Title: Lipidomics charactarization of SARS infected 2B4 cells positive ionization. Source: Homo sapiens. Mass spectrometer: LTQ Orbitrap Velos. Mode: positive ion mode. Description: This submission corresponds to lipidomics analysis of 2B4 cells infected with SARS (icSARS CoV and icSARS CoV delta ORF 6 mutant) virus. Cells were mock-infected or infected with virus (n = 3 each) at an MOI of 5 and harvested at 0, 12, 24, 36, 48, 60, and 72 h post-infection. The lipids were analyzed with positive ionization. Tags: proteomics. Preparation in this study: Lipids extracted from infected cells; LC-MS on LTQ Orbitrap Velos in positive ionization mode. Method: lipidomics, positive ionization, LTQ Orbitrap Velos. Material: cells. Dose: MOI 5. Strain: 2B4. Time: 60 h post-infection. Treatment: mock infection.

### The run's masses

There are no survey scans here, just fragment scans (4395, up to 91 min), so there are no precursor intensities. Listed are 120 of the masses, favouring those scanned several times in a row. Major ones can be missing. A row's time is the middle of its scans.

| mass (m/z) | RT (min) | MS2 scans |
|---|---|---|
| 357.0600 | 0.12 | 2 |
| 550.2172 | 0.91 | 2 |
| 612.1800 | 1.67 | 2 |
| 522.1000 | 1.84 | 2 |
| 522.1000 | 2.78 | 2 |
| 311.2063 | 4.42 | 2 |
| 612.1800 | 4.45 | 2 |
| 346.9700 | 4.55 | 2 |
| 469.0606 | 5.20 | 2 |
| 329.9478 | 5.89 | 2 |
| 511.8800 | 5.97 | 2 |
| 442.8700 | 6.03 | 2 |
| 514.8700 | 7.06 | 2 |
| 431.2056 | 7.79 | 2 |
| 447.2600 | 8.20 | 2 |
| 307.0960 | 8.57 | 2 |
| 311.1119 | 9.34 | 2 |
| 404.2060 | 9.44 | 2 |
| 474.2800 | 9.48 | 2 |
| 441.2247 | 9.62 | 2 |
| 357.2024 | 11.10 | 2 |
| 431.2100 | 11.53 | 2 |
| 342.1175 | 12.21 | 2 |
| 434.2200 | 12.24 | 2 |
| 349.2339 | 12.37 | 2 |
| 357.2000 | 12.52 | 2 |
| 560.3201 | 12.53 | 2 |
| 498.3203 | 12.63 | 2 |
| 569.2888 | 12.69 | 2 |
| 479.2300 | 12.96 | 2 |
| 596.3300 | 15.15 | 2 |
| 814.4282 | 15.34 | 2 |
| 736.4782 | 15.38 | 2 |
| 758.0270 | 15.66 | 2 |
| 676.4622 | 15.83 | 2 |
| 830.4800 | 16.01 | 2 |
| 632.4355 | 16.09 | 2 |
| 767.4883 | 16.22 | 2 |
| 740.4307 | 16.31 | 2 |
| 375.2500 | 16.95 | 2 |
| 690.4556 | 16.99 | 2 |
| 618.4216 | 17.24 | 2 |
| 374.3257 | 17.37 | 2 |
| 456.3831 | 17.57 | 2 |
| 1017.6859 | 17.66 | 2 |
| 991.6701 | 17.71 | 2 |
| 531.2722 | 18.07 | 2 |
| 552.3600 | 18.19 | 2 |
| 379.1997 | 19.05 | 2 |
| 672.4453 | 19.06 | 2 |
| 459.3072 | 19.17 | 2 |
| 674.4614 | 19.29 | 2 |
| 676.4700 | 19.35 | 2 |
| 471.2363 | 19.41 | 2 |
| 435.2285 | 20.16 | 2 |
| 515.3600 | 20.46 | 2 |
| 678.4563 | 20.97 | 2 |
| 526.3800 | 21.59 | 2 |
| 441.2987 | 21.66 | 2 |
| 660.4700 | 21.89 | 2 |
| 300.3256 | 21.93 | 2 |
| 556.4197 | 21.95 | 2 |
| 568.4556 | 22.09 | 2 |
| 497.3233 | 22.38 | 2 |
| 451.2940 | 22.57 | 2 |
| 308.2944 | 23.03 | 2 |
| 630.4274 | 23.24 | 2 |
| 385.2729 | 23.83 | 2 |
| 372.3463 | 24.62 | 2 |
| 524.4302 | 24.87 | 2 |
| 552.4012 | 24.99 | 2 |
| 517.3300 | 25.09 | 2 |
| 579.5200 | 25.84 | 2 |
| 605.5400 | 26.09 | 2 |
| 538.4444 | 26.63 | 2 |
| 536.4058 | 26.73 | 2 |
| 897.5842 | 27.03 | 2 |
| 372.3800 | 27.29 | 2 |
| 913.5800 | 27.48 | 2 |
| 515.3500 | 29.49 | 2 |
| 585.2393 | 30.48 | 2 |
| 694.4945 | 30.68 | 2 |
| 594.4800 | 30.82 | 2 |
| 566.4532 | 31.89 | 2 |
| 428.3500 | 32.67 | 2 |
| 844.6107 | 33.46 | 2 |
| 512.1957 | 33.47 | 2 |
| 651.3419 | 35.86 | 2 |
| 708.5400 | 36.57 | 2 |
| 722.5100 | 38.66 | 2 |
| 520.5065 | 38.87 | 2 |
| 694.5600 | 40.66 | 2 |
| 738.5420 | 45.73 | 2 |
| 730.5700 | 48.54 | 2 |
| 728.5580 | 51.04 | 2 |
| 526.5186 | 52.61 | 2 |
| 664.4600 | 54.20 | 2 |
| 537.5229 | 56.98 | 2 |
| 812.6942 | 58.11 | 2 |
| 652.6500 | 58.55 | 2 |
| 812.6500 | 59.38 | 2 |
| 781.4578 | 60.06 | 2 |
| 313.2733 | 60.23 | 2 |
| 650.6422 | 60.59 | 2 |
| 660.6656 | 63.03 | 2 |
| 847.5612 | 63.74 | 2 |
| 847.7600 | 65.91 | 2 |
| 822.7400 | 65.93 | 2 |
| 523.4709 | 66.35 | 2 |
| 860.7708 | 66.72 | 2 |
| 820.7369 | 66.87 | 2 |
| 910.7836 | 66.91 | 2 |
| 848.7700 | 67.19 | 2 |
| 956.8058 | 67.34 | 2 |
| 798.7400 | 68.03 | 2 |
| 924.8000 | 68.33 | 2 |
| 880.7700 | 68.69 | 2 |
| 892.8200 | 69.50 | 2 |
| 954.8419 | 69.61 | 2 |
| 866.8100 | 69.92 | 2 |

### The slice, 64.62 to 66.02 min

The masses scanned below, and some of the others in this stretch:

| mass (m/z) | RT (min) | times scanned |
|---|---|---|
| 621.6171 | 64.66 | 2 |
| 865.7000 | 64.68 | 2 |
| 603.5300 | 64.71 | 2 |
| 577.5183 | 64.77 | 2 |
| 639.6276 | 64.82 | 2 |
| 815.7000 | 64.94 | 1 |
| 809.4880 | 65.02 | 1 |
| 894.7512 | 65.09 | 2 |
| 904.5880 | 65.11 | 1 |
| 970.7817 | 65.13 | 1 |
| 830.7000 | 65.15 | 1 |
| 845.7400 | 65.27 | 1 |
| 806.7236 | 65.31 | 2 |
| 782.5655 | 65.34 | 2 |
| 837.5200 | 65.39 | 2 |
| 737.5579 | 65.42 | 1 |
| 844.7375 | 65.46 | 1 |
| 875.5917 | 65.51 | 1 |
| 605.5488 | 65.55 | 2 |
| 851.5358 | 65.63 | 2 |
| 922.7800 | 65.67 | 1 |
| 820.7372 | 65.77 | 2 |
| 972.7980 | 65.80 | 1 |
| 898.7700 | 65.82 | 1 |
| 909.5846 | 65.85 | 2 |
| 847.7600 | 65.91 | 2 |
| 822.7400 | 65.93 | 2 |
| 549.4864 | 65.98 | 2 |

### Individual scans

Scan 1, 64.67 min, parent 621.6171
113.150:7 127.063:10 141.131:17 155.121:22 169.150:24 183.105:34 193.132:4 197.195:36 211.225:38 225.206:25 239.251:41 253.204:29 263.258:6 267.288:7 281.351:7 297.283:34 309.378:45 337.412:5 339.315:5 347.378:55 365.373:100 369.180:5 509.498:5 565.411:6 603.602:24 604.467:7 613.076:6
Ion formula probably C41H81O3+. A better scan would help confirm this. Much of the strong signal is not assigned to this ion.

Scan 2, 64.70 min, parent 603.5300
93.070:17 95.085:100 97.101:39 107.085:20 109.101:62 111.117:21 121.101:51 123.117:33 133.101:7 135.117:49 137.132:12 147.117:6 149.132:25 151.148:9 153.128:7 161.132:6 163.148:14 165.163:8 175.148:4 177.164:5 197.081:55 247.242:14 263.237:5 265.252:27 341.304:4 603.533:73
C39H71O4+; most likely C39H72O5 as [M+H-H2O]+. No structure assigned.
Assigned peaks: 603.533 C39H71O4+ precursor; 341.304 C21H41O3+; 265.252 C18H33O+; 263.237 C18H31O+; 247.242 C18H31+; 197.081 C10H13O4+; 177.164 C13H21+; 175.148 C13H19+; 165.163 C12H21+; 163.148 C12H19+; 161.132 C12H17+; 153.128 C10H17O+; 151.148 C11H19+; 149.132 C11H17+; 147.117 C11H15+; 137.132 C10H17+; 135.117 C10H15+; 133.101 C10H13+; 123.117 C9H15+; 121.101 C9H13+; 111.117 C8H15+; 109.101 C8H13+; 107.085 C8H11+; 97.101 C7H13+; 95.085 C7H11+; 93.070 C7H9+

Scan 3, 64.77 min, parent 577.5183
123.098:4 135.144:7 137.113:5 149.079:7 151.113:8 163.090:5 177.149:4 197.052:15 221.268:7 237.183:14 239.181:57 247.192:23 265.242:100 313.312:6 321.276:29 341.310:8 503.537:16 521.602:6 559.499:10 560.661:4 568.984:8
Ion formula probably C37H69O4+. A better scan would help confirm this.

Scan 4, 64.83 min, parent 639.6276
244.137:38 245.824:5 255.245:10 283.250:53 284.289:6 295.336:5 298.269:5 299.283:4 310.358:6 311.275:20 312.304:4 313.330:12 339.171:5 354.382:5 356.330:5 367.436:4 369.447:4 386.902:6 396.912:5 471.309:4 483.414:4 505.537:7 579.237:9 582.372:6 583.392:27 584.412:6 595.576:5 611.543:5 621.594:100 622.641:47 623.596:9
Ion formula probably C41H83O4+. A better scan would help confirm this. Much of the strong signal is not assigned to this ion.

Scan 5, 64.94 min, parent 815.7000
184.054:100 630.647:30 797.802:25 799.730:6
Composition C47H96N2O6P+; not identified further. Much of the strong signal is not assigned to this ion.

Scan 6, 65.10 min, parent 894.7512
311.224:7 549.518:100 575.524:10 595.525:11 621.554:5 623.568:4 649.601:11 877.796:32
Ion formula probably C57H100NO6+. A better scan would help confirm this. Much of the strong signal is not assigned to this ion.

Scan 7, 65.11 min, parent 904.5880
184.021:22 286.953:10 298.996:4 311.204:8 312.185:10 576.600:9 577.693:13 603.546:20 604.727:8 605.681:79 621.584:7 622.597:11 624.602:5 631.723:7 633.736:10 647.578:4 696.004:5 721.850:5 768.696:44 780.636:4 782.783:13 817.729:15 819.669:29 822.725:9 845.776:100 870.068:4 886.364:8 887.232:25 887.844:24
Ion formula probably C47H87NO13P+. Much of the strong signal is not assigned to this ion.

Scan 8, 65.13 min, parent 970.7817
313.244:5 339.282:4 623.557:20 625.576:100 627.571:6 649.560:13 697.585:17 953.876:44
Ion formula probably C63H104NO6+.
Assigned peaks: 627.571 C42H75O3+; 625.576 C39H77O5+

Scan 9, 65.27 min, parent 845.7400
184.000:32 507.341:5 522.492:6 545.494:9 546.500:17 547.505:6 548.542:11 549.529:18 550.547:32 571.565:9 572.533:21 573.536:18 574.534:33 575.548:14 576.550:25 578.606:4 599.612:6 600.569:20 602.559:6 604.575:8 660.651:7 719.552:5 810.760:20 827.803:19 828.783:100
Ion formula probably C53H98NO6+. What was isolated is the M+1 isotope of that ion.

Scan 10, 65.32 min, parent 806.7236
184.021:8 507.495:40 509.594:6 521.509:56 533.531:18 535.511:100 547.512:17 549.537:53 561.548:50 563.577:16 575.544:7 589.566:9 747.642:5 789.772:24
Ion formula probably C50H96NO6+. A better scan would help confirm this.

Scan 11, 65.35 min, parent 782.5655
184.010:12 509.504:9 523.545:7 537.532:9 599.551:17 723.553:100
Tentatively the lipid PC 34:1 (C42H82NO8P, [M+Na]+).
Assigned peaks: 599.551 C37H76O3P+; 523.545 C35H71O2+

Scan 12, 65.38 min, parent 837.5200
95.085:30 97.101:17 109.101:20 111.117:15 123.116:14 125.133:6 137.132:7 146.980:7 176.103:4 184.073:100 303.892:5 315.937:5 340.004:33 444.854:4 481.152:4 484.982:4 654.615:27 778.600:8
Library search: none. Formula: undetermined. By mass alone: 137.132 C10H17+, 125.133 C9H17+, 123.116 C9H15+, 111.117 C8H15+, 109.101 C8H13+, 97.101 C7H13+, 95.085 C7H11+.

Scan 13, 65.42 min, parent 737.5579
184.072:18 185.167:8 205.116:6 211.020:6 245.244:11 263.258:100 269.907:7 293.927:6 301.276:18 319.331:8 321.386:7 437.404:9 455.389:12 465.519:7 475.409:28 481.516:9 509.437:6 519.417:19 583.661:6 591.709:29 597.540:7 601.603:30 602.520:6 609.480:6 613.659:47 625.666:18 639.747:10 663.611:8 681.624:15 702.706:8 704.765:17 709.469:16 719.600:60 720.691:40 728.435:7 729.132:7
Ion formula probably C42H78N2O6P+. A better scan would help confirm this. Much of the strong signal is not assigned to this ion.

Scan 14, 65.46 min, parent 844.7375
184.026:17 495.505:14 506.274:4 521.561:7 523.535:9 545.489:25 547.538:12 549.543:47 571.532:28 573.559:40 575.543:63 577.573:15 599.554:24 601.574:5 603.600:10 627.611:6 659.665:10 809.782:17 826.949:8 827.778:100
Ion formula probably C53H98NO6+.

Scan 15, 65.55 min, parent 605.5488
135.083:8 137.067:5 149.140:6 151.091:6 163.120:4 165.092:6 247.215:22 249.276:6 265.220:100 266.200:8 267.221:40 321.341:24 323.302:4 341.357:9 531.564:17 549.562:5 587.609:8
Composition C39H73O4+; not identified further. A better scan would help confirm this. Much of the strong signal is not assigned to this ion.

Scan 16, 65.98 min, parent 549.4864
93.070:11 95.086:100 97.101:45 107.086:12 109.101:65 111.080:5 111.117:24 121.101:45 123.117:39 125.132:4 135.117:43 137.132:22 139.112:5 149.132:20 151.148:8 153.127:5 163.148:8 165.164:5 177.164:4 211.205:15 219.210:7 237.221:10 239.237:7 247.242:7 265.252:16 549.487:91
C35H65O4+; most likely C35H66O5 as [M+H-H2O]+. No structure assigned. Class: Glycerolipids.
Assigned peaks: 549.487 C35H65O4+ precursor; 265.252 C18H33O+; 247.242 C18H31+; 239.237 C16H31O+; 237.221 C16H29O+; 219.210 C16H27+; 211.205 C14H27O+; 177.164 C13H21+; 165.164 C12H21+; 163.148 C12H19+; 153.127 C10H17O+; 151.148 C11H19+; 149.132 C11H17+; 139.112 C9H15O+; 137.132 C10H17+; 135.117 C10H15+; 125.132 C9H17+; 123.117 C9H15+; 121.101 C9H13+; 111.117 C8H15+; 111.080 C7H11O+; 109.101 C8H13+; 107.086 C8H11+; 97.101 C7H13+; 95.086 C7H11+; 93.070 C7H9+

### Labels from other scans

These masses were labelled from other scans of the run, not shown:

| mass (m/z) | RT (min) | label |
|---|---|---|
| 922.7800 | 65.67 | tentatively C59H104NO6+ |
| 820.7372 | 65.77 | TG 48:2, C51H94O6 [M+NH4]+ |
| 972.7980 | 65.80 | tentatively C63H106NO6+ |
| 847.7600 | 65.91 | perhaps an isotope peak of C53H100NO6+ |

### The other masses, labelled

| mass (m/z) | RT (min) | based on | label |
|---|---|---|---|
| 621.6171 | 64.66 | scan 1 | tentatively C41H81O3+ (the spectrum may be mixed) |
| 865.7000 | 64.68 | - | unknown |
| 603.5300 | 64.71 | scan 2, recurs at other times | probably C39H72O5 [M+H-H2O]+ (perhaps background, or a peak's tail) |
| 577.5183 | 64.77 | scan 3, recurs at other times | tentatively C37H69O4+ (perhaps background, or a peak's tail) |
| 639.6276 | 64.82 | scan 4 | tentatively C41H83O4+ (the spectrum may be mixed) |
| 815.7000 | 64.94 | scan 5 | probably C47H96N2O6P+ (the spectrum may be mixed) |
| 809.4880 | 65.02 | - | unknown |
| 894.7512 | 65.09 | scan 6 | tentatively C57H100NO6+ (the spectrum may be mixed) |
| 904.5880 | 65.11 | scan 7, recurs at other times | tentatively C47H87NO13P+ (the spectrum may be mixed) (perhaps background, or a peak's tail) |
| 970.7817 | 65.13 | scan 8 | tentatively C63H104NO6+ |
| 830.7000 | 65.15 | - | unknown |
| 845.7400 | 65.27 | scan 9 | perhaps an isotope peak of C53H98NO6+ |
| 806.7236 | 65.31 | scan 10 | tentatively C50H96NO6+ |
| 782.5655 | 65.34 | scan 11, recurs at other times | tentatively PC 34:1, C42H82NO8P [M+Na]+ (perhaps background, or a peak's tail) |
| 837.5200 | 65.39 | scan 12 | unknown |
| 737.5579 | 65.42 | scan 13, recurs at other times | tentatively C42H78N2O6P+ (the spectrum may be mixed) (perhaps background, or a peak's tail) |
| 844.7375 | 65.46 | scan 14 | tentatively C53H98NO6+ |
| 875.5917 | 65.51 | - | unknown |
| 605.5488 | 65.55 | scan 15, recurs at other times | probably C39H73O4+ (the spectrum may be mixed) (perhaps background, or a peak's tail) |
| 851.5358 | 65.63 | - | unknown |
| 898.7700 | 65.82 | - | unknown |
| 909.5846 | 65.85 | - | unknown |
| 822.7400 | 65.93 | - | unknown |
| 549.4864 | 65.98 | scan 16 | probably C35H66O5 [M+H-H2O]+ |